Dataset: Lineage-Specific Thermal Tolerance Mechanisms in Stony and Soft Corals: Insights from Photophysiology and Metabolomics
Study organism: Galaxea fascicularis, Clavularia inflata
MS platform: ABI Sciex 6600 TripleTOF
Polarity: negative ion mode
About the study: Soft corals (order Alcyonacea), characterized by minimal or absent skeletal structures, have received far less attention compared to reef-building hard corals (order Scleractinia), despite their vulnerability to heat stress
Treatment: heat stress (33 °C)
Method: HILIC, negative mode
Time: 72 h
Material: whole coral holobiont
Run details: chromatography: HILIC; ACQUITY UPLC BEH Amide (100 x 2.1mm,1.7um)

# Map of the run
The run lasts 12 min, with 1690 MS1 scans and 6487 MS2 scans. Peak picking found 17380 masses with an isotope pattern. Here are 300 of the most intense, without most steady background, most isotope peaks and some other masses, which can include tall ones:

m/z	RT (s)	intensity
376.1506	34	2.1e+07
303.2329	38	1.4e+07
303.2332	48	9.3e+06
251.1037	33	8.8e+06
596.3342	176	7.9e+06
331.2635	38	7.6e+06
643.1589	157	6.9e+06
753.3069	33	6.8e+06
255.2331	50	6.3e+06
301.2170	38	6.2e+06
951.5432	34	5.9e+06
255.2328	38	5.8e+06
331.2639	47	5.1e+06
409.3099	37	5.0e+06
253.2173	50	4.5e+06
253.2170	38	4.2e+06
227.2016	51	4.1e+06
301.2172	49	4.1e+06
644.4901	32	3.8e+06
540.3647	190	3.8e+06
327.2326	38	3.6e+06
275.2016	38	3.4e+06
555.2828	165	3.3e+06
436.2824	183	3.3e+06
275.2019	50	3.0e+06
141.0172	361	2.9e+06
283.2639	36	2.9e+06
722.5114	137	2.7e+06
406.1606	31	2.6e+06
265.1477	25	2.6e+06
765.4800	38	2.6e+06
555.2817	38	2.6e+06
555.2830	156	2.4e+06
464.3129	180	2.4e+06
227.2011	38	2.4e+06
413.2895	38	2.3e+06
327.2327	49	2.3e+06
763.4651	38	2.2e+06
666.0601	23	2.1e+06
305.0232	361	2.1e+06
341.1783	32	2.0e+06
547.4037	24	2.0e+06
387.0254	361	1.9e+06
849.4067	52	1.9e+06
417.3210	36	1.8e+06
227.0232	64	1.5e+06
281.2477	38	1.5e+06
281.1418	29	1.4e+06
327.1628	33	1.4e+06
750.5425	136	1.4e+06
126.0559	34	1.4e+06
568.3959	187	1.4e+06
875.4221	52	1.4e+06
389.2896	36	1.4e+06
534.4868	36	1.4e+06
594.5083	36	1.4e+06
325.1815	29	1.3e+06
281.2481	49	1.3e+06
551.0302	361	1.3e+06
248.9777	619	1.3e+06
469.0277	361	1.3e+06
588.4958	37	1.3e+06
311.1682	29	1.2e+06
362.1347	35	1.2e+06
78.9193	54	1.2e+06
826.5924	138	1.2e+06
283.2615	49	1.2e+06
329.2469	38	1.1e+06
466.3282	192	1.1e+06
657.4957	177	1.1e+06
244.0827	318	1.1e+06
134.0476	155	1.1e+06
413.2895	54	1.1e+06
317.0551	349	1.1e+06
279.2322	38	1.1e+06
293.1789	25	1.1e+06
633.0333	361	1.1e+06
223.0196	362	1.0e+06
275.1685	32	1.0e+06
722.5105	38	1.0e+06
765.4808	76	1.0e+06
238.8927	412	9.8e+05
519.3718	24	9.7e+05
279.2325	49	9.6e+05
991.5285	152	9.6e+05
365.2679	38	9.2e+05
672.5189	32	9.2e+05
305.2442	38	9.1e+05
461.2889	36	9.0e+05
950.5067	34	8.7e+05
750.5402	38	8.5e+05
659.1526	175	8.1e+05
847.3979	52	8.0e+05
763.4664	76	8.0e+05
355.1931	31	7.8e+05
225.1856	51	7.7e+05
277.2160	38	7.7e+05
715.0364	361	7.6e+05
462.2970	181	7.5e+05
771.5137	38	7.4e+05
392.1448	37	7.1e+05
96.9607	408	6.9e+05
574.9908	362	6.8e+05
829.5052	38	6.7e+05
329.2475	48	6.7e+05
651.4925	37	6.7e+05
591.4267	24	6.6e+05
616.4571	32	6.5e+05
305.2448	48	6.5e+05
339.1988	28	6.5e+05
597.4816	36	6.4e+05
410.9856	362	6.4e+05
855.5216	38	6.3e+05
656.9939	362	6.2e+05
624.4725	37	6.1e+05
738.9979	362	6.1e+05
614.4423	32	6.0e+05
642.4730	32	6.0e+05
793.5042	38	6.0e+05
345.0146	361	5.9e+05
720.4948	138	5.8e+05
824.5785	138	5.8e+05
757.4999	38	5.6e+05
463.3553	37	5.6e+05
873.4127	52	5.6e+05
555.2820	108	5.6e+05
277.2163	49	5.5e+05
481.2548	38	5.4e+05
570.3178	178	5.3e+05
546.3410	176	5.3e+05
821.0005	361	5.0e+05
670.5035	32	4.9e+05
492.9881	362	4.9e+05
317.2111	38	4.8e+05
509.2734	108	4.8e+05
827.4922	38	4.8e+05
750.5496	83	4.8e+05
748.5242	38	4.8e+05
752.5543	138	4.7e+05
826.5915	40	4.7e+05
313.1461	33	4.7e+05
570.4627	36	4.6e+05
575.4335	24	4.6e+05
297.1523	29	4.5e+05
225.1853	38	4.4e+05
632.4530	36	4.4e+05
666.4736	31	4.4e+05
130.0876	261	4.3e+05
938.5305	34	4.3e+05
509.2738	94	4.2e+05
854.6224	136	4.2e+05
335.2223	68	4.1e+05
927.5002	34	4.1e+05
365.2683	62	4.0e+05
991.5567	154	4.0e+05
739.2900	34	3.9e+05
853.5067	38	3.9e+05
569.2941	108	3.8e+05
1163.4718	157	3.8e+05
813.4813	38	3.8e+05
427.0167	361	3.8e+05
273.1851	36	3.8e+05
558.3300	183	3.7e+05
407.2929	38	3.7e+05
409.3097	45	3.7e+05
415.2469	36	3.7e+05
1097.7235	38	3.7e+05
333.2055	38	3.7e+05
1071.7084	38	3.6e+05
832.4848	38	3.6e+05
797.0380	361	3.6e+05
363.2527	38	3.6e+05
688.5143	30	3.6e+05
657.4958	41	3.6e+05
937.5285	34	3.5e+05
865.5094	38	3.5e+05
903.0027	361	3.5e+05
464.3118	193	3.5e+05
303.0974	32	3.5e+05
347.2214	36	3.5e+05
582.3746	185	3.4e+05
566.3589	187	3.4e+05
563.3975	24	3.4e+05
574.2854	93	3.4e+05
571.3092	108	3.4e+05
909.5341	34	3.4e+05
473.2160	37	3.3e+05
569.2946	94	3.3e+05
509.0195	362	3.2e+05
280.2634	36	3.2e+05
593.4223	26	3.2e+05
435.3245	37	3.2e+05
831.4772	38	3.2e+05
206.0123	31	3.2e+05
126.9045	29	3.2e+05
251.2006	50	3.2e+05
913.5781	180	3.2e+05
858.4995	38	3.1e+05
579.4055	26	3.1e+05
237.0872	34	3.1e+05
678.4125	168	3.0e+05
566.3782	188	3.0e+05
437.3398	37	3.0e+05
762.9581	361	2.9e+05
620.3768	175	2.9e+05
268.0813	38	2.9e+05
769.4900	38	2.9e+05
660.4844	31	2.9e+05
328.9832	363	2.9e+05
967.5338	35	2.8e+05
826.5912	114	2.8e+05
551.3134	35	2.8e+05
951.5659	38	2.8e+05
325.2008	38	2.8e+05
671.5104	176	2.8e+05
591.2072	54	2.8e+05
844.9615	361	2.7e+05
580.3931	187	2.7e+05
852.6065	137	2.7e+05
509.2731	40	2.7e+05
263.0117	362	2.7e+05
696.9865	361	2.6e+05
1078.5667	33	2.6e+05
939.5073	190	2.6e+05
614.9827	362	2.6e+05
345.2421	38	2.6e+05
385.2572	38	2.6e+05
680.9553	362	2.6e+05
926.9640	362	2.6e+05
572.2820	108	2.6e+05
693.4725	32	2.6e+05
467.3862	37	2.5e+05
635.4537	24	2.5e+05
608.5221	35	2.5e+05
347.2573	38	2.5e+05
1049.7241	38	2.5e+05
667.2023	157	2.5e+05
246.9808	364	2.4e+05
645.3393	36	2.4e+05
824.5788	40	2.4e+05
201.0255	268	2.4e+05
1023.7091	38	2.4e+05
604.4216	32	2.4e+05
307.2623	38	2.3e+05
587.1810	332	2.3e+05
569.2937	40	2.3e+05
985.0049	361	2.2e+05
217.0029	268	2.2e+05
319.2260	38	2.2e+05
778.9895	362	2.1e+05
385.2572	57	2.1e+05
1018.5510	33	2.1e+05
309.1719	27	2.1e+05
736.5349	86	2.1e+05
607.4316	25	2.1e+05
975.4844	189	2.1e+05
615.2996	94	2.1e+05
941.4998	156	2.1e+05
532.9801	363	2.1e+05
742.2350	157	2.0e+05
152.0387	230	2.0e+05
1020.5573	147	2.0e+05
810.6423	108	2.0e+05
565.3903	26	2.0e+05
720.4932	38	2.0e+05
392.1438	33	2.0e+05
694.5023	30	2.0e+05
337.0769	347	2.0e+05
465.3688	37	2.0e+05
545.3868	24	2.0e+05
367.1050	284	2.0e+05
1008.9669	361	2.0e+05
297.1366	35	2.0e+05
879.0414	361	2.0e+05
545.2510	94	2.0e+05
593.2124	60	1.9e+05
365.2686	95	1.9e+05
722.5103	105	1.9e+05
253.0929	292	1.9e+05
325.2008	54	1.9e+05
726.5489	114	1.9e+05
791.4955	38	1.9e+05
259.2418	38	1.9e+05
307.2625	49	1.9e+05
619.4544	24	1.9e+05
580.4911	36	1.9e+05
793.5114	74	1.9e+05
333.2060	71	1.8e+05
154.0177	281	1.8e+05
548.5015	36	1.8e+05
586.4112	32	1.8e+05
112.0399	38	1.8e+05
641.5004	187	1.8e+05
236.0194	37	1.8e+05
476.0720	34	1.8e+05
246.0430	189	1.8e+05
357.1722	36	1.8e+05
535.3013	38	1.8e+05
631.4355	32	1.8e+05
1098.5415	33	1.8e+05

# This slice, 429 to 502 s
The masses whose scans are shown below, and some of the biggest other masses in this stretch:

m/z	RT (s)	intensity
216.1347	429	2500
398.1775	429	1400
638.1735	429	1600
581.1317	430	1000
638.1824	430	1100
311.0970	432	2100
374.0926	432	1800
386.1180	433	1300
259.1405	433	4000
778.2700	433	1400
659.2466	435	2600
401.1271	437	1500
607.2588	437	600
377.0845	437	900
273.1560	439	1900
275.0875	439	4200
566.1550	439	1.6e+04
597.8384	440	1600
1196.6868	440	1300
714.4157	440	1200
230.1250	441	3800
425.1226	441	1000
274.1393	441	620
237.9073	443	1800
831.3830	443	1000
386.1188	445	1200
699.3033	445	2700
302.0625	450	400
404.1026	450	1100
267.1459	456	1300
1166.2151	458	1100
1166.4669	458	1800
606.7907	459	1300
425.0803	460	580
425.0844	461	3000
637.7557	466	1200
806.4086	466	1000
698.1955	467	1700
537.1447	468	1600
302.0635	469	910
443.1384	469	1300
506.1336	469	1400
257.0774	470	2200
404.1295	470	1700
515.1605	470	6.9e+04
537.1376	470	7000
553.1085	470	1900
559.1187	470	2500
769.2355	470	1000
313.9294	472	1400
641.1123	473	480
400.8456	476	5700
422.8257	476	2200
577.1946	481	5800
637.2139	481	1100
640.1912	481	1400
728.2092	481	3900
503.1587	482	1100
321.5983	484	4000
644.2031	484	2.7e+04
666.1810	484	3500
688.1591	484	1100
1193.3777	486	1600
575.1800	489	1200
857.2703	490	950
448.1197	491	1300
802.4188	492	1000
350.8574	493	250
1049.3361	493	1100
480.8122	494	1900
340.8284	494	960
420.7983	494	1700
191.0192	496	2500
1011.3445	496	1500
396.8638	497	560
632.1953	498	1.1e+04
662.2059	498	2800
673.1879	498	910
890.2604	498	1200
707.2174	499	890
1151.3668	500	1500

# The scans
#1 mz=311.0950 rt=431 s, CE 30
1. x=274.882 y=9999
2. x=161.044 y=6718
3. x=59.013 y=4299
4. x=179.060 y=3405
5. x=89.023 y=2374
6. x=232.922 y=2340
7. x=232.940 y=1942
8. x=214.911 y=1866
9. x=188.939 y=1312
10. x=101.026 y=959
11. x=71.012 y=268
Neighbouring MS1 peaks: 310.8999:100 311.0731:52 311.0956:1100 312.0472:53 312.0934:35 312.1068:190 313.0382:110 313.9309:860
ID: By mass alone: 89.023 C3H5O3-, 59.013 C2H3O2-. No confident formula. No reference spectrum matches.

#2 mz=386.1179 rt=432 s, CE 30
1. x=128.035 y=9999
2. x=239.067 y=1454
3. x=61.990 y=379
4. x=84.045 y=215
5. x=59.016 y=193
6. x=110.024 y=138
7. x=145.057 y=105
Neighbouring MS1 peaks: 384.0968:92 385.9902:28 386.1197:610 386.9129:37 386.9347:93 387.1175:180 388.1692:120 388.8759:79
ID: Best ion formula, uncertain: C15H20N3O9-. This scan alone may not settle the call. Confidence 0.79.
Peaks: 128.035: C5H6NO3-; 239.067: C10H11N2O5- loss of C5H9NO4

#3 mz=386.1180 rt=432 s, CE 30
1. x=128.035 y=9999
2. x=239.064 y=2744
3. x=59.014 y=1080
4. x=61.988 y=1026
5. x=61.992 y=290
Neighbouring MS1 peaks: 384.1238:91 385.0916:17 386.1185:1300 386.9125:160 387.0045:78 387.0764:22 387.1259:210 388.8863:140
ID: Best ion formula, uncertain: C15H20N3O9-. This scan alone may not settle the call. Confidence 0.77.
Peaks: 59.014: C2H3O2-; 128.035: C5H6NO3-

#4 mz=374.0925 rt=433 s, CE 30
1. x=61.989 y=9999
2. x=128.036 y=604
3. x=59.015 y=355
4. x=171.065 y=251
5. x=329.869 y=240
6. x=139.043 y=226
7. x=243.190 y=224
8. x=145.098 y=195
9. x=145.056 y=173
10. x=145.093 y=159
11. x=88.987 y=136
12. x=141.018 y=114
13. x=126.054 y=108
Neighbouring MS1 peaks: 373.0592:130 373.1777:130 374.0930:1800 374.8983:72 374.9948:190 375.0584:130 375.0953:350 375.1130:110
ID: Ranked ion formulas (unconfirmed): C15H20NO8S-, score 0.09. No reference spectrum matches.

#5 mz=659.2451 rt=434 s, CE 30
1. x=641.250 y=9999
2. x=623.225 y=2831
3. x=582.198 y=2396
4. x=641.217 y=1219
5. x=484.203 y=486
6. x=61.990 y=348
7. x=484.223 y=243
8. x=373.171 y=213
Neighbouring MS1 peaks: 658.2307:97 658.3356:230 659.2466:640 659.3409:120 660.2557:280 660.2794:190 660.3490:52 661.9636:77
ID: C26H39N6O14-; most likely C26H40N6O14 as [M-H]-. No structure assigned.

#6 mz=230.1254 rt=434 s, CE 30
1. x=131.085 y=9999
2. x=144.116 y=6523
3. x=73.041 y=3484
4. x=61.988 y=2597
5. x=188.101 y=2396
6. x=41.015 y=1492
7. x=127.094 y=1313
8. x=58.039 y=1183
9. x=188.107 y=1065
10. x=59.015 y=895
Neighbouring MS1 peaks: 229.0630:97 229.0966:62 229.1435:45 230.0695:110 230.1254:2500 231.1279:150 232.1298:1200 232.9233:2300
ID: Best ion formula, uncertain: C8H16N5O3-. This scan alone may not settle the call. Much of the strong signal is not assigned to this ion.

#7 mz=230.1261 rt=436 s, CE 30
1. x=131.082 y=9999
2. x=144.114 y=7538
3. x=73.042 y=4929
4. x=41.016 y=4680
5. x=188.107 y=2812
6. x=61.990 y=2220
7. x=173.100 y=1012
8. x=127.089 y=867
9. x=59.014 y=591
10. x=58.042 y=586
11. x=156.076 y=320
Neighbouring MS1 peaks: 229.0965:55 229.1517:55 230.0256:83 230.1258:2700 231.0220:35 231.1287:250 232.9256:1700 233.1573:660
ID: Composition C8H16N5O3-; not identified further. Confidence 1.00.
Peaks: 59.014: C2H3O2- loss of C6H13N5O; 73.042: C2H5N2O- loss of C6H11N3O2; 127.089: C6H11N2O- loss of C2H5N3O2; 131.082: C5H11N2O2- loss of C3H5N3O; 144.114: C6H14N3O- loss of C2H2N2O2

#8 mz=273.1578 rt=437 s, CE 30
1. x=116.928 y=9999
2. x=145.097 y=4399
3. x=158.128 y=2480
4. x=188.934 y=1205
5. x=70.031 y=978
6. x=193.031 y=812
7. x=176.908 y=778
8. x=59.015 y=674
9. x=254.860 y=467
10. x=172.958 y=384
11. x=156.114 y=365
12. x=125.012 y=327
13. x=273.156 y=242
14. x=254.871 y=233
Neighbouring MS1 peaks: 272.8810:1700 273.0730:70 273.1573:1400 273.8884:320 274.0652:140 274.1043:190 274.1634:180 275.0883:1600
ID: By mass alone: 158.128 C7H16N3O-, 70.031 C3H4NO-, 59.015 C2H3O2-. No confident formula. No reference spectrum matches. The spectrum may be mixed.

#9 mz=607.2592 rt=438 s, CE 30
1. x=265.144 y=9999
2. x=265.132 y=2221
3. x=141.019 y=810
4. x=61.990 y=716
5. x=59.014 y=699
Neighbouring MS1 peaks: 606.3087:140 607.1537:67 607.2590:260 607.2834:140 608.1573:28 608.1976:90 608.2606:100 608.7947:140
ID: By mass alone: 59.014 C2H3O2-. Ranked ion formulas (unconfirmed): C28H39N4O11-, score 0.08. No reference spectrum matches.

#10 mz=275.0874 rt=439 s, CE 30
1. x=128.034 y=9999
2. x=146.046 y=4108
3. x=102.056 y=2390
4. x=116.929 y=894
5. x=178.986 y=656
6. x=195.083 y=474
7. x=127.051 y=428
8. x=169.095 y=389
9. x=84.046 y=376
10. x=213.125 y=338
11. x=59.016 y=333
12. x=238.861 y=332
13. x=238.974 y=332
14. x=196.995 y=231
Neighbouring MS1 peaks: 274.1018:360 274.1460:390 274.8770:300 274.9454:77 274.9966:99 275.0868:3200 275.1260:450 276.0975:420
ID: Composition C10H15N2O7-; not identified further. Confidence 1.00.
Peaks: 102.056: C4H8NO2- loss of C6H7NO5; 127.051: C5H7N2O2- loss of C5H8O5; 128.034: C5H6NO3- loss of C5H9NO4; 146.046: C5H8NO4- loss of C5H7NO3

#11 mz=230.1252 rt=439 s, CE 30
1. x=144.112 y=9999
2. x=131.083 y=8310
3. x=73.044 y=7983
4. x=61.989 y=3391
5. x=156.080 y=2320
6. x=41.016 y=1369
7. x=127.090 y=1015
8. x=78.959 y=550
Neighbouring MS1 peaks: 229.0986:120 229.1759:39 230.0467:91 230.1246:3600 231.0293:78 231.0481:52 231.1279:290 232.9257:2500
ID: Best ion formula, uncertain: C8H16N5O3-. This scan alone may not settle the call. Much of the strong signal is not assigned to this ion.

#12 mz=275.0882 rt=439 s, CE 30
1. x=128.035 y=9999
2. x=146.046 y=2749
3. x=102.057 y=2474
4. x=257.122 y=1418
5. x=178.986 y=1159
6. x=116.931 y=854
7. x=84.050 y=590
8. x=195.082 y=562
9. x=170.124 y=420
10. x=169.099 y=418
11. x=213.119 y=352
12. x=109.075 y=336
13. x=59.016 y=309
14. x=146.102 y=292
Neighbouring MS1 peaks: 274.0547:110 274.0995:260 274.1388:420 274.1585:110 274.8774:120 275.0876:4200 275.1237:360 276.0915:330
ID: Composition C10H15N2O7-; not identified further. Confidence 1.00. Likely class: Carboxylic acids and derivatives.
Peaks: 102.057: C4H8NO2- loss of C6H7NO5; 128.035: C5H6NO3- loss of C5H9NO4; 146.046: C5H8NO4- loss of C5H7NO3; 169.099: C8H13N2O2- loss of C2H2O5

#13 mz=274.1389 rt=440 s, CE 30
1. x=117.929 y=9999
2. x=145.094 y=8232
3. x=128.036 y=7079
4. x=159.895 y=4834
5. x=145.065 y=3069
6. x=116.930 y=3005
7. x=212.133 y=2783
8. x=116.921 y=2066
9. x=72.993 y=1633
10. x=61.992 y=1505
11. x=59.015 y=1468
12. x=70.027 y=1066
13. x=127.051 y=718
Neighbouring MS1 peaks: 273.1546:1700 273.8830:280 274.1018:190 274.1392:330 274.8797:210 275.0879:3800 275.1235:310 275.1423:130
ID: By mass alone: 72.993 C2HO3-, 59.015 C2H3O2-. No confident formula. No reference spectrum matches. The spectrum may be mixed.

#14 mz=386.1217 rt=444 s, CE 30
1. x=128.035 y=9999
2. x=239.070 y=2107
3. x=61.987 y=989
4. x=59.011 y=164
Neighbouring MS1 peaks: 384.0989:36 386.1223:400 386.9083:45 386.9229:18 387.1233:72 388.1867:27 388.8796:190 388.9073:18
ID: Best ion formula, uncertain: C15H20N3O9-. This scan alone may not settle the call. Confidence 0.79.
Peaks: 128.035: C5H6NO3-

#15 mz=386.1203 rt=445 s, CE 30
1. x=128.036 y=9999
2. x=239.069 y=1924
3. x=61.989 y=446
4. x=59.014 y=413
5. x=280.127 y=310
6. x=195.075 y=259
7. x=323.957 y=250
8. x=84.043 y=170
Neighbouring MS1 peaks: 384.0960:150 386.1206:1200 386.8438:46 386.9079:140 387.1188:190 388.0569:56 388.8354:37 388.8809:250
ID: Best ion formula, uncertain: C15H20N3O9-. Confidence 0.81.
Peaks: 59.014: C2H3O2-; 128.036: C5H6NO3-; 239.069: C10H11N2O5- loss of C5H9NO4

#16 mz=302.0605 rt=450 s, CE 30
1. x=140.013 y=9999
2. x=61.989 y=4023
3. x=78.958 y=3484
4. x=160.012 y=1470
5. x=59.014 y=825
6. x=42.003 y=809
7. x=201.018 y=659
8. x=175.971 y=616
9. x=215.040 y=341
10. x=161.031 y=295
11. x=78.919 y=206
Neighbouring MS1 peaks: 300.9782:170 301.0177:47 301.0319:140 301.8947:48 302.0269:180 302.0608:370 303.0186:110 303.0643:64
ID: By mass alone: 59.014 C2H3O2-. Ranked ion formulas (unconfirmed): C8H17NO9P-, score 0.17. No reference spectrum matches.

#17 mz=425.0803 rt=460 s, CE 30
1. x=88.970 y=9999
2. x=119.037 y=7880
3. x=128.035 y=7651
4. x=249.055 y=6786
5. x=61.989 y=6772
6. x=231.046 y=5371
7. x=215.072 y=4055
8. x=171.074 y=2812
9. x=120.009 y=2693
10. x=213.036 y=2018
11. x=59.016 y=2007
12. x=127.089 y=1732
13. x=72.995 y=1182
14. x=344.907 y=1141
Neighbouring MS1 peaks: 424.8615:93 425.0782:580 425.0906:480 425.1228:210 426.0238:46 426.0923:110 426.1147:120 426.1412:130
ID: By mass alone: 59.016 C2H3O2-. Ranked ion formulas (unconfirmed): C13H21N4O8S2-, score 0.10. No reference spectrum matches. The spectrum may be mixed.

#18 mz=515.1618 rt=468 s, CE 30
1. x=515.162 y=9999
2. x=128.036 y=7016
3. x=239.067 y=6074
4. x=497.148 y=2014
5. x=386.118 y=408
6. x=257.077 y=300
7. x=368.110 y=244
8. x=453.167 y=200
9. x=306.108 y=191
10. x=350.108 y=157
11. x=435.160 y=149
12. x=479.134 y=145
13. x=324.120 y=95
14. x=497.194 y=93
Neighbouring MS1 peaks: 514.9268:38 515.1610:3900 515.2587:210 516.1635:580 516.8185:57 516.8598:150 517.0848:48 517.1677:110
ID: C20H27N4O12-; most likely C20H28N4O12 as [M-H]-. No structure assigned. Confidence 0.85.
Chance of each structure for C20H28N4O12 [M-H]-: O=C(O)CCC(NC(=O)C(CCC(=O)O)NC(=O)C(CCC(=O)O)NC(=O)C1CCC(=O)N1)C(=O)O (in silico): 0.13; O=C(O)CCC1NC(=O)C(CCC(=O)O)NC(=O)C(CCC(=O)O)NC(=O)C(CCC(=O)O)NC1=O (in silico): 0.07; other: 0.80
Peaks: 128.036: C5H6NO3-; 239.067: C10H11N2O5-; 257.077: C10H13N2O6-; 386.118: C15H20N3O9- loss of C5H7NO3; 497.148: C20H25N4O11- loss of H2O; 515.162: C20H27N4O12- precursor

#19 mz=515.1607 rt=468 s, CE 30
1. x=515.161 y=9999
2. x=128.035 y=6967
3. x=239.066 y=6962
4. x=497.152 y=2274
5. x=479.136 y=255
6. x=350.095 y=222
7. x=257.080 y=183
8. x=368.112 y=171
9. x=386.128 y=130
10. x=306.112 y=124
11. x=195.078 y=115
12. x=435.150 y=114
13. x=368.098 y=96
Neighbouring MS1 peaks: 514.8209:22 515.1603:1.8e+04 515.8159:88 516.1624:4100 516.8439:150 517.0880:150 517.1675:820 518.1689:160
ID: C20H27N4O12-; most likely C20H28N4O12 as [M-H]-. No structure assigned. Confidence 0.85.
Chance of each structure for C20H28N4O12 [M-H]-: O=C(O)CCC(NC(=O)C(CCC(=O)O)NC(=O)C(CCC(=O)O)NC(=O)C1CCC(=O)N1)C(=O)O (in silico): 0.13; O=C(O)CCC1NC(=O)C(CCC(=O)O)NC(=O)C(CCC(=O)O)NC(=O)C(CCC(=O)O)NC1=O (in silico): 0.07; other: 0.80
Peaks: 128.035: C5H6NO3-; 239.066: C10H11N2O5-; 497.152: C20H25N4O11- loss of H2O; 515.161: C20H27N4O12- precursor

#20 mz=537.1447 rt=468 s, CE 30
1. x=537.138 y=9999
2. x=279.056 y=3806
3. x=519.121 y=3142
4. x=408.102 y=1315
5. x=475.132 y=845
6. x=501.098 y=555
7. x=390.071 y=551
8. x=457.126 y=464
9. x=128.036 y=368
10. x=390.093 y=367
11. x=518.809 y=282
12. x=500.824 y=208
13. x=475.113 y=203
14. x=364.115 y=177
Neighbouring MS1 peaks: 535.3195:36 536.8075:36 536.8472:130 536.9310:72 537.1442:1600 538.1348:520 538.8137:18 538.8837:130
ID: C20H26N4NaO12-; most likely C20H28N4O12 as [M+Na-2H]-. No structure assigned. This ion alone may not settle the call. Confidence 0.79.
Peaks: 128.036: C5H6NO3-; 408.102: C15H19N3NaO9- loss of C5H7NO3

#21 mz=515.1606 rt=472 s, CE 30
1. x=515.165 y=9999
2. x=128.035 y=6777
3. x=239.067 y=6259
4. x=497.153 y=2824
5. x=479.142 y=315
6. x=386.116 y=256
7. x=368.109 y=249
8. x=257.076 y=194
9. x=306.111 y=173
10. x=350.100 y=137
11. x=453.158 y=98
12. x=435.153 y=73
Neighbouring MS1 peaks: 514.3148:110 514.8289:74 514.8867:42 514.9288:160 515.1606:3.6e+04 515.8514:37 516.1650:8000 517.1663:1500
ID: C20H27N4O12-; most likely C20H28N4O12 as [M-H]-. No structure assigned. Confidence 0.85.
Chance of each structure for C20H28N4O12 [M-H]-: O=C(O)CCC(NC(=O)C(CCC(=O)O)NC(=O)C(CCC(=O)O)NC(=O)C1CCC(=O)N1)C(=O)O (in silico): 0.13; O=C(O)CCC1NC(=O)C(CCC(=O)O)NC(=O)C(CCC(=O)O)NC(=O)C(CCC(=O)O)NC1=O (in silico): 0.07; other: 0.80
Peaks: 128.035: C5H6NO3-; 239.067: C10H11N2O5-; 479.142: C20H23N4O10- loss of 2 H2O; 497.153: C20H25N4O11- loss of H2O; 515.165: C20H27N4O12- precursor

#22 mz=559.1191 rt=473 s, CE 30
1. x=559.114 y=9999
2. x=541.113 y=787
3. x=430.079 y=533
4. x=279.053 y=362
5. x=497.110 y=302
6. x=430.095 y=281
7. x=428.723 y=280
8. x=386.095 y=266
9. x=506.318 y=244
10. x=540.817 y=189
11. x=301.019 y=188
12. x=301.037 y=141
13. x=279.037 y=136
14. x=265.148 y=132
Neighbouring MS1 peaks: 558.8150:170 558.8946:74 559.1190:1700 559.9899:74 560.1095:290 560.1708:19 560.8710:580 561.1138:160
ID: Losses from the precursor: H2O to 541.113, C5H7NO3 to 430.079. No confident formula. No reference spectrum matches.

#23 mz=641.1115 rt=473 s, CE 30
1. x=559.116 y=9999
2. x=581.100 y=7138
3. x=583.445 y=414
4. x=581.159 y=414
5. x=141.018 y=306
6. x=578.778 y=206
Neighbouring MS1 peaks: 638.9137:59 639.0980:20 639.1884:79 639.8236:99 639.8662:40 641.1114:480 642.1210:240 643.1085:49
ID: Ranked ion formulas (unconfirmed): C27H29O16S-, score 0.12. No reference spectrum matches.

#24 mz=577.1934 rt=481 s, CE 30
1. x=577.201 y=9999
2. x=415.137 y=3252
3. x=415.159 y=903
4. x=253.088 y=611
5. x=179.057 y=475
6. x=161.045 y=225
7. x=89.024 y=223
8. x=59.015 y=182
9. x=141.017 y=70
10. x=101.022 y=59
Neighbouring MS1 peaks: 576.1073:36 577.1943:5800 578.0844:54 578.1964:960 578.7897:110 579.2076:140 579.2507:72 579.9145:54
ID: Best ion formula, uncertain: C21H37O18-. This scan alone may not settle the call.

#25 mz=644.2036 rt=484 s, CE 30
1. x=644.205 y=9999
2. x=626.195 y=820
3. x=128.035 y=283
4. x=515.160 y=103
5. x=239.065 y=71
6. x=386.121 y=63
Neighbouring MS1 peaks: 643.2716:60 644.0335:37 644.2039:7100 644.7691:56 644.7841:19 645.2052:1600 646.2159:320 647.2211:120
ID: Losses from the precursor: H2O to 626.195, C5H7NO3 to 515.160. Ranked ion formulas (unconfirmed): C24H38NO19-, score 0.83. If right, neutral C24H39NO19, [M-H]-. Under C24H38NO19-: assigned product ions: 626.195 C24H36NO18-, 515.160 C19H31O16-, 128.035 C5H6NO3-. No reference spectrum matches.

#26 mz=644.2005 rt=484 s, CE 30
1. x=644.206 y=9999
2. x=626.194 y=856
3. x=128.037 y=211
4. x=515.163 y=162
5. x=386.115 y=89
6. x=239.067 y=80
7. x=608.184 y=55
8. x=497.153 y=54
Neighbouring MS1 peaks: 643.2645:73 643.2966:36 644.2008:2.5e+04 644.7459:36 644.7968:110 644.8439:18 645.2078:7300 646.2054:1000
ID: Losses from the precursor: H2O to 626.194, C5H7NO3 to 515.163. No confident formula. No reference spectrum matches.

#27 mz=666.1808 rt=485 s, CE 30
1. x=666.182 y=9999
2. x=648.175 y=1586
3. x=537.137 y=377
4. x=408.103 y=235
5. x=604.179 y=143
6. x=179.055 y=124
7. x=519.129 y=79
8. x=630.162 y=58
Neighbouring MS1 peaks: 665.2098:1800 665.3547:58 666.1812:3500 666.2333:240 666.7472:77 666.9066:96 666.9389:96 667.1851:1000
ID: Losses from the precursor: H2O to 648.175, C5H7NO3 to 537.137. Ranked ion formulas (unconfirmed): C33H32NO14-, score 0.28. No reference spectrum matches.

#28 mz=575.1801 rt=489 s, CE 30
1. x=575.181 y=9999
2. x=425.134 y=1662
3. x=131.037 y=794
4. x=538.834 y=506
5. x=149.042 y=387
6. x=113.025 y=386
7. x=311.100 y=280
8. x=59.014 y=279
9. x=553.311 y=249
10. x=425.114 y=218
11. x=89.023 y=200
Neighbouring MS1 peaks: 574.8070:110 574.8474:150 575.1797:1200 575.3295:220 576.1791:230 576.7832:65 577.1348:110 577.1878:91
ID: Best ion formula, uncertain: C21H35O18-. Confidence 0.74.
Peaks: 59.014: C2H3O2-; 89.023: C3H5O3-; 113.025: C5H5O3-; 131.037: C5H7O4-; 311.100: C11H19O10-; 425.114: C12H25O16- loss of C9H10O2; 425.134: C16H25O13- loss of C5H10O5; 575.181: C21H35O18- precursor

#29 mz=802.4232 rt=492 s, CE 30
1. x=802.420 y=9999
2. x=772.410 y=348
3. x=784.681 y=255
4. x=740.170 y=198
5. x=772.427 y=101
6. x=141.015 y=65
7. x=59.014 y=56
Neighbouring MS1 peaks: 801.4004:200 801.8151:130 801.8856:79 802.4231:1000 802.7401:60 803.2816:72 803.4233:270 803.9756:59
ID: Losses from the precursor: CH2O to 772.410. By mass alone: 59.014 C2H3O2-. No confident formula. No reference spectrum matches.

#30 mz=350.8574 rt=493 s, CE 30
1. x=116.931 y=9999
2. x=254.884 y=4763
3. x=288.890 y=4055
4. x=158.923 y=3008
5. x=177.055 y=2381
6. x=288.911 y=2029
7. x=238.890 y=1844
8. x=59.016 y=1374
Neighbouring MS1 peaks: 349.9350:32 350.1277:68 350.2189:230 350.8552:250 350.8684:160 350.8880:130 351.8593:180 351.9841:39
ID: Reads as inorganic or metal-containing ion. This scan alone may not settle the call. Confidence 0.78. The spectrum may be mixed.

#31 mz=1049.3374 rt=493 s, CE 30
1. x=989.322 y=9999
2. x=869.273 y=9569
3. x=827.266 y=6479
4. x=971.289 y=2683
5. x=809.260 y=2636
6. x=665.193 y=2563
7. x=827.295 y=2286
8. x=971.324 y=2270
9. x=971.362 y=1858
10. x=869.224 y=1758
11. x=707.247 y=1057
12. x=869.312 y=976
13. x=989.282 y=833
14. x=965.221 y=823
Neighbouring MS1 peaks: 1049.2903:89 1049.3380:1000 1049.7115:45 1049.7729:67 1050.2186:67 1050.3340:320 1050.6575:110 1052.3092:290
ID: Losses from the precursor: C2H4O2 to 989.322, C6H6 to 971.289, C6H12O6 to 869.273. No confident formula. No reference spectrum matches.

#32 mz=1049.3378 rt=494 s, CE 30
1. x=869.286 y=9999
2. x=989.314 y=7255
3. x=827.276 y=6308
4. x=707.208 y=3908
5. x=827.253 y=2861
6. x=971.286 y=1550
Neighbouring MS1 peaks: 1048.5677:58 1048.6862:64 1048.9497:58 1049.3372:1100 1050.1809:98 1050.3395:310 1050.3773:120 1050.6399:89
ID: Losses from the precursor: C2H4O2 to 989.314, C6H6 to 971.286. No confident formula. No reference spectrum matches.

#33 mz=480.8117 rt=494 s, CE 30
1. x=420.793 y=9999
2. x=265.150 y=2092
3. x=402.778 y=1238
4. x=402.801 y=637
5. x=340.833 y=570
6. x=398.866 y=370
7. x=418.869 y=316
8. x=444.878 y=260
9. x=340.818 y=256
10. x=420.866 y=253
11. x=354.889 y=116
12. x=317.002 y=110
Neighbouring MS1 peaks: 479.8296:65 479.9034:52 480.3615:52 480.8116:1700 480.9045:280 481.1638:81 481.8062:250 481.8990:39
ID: Reads as inorganic or metal-containing ion. Confidence 0.80.

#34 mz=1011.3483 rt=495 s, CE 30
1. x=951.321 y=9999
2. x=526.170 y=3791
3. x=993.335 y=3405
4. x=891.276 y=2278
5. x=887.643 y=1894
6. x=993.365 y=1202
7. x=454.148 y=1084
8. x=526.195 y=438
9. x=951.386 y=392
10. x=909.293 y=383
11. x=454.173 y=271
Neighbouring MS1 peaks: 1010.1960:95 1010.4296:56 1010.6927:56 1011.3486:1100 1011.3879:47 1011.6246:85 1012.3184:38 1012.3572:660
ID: Losses from the precursor: H2O to 993.335, C2H4O2 to 951.321. No confident formula. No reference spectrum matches.

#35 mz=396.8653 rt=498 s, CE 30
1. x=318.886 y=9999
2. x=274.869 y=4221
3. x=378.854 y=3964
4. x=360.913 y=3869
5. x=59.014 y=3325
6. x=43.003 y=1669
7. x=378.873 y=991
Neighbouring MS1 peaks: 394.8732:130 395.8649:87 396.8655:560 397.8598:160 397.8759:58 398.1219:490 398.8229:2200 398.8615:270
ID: Losses from the precursor: H2O to 378.854. By mass alone: 59.014 C2H3O2-. No confident formula. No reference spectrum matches.

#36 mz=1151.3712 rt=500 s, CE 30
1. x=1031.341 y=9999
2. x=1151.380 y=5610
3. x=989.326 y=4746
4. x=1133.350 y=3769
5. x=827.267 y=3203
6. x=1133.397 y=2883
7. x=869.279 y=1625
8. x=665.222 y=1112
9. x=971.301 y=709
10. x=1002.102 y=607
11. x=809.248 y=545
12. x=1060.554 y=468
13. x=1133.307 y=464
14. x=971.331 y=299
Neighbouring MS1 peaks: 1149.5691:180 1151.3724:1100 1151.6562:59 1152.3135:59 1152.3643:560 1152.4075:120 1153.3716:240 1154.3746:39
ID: Losses from the precursor: C6H10O5 to 989.326, C12H20O10 to 827.267. No confident formula. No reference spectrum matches.

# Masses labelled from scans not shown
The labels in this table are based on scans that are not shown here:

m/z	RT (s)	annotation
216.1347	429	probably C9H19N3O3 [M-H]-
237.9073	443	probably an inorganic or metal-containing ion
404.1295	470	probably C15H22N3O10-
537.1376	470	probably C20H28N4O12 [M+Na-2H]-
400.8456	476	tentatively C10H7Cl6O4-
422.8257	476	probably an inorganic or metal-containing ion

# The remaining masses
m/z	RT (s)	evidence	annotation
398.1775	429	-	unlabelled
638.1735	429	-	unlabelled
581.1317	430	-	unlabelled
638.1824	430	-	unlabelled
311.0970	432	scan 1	unlabelled
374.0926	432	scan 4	unlabelled
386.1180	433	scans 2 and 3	tentatively C15H20N3O9-
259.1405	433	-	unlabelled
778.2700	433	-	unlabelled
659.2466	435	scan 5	probably C26H40N6O14 [M-H]-
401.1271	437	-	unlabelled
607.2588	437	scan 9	unlabelled
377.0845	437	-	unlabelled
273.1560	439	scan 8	unlabelled
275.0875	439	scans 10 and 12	C10H15N2O7-
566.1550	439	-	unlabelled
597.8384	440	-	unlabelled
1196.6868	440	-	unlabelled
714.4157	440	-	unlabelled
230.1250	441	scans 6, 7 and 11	tentatively C8H16N5O3- (the spectrum may be mixed)
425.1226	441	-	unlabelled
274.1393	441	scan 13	unlabelled
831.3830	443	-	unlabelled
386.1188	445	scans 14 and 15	tentatively C15H20N3O9-
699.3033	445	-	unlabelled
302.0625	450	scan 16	unlabelled
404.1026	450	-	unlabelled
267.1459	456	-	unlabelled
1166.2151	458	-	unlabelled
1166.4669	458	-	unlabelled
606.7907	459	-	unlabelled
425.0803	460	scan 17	unlabelled
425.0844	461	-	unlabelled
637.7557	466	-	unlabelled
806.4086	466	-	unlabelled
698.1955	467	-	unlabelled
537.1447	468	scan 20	probably C20H28N4O12 [M+Na-2H]-
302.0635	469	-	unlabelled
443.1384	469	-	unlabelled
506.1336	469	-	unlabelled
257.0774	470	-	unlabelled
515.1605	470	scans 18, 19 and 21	probably C20H28N4O12 [M-H]-
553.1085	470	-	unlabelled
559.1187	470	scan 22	unlabelled
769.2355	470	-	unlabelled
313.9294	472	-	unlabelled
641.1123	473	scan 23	unlabelled
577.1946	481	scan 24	tentatively C21H37O18-, which with 637.2139 and 640.1912 fits [M-H]- of C21H38O18
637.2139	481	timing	probably [M+CH3COO]- of the molecule that gives 577.1946 (tentatively C21H38O18)
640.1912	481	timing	probably [M+NO3]- of the molecule that gives 577.1946 (tentatively C21H38O18)
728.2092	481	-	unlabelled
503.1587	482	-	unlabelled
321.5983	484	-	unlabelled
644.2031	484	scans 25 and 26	unlabelled
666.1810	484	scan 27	unlabelled
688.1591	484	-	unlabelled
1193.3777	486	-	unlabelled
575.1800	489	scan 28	tentatively C21H35O18-
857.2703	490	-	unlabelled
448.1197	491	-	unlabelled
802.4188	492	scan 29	unlabelled
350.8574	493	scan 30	probably an inorganic or metal-containing ion
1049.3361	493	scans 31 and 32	unlabelled
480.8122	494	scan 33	probably an inorganic or metal-containing ion
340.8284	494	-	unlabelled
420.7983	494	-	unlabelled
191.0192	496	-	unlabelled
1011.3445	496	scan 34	unlabelled
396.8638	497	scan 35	unlabelled
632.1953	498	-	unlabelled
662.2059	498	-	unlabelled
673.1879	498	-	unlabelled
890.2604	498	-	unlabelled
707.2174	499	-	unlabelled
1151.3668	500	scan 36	unlabelled

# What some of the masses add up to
- At 481 s, 3 masses probably come from one molecule, C21H38O18: 577.1946 [M-H]-, 637.2139 [M+CH3COO]- and 640.1912 [M+NO3]-.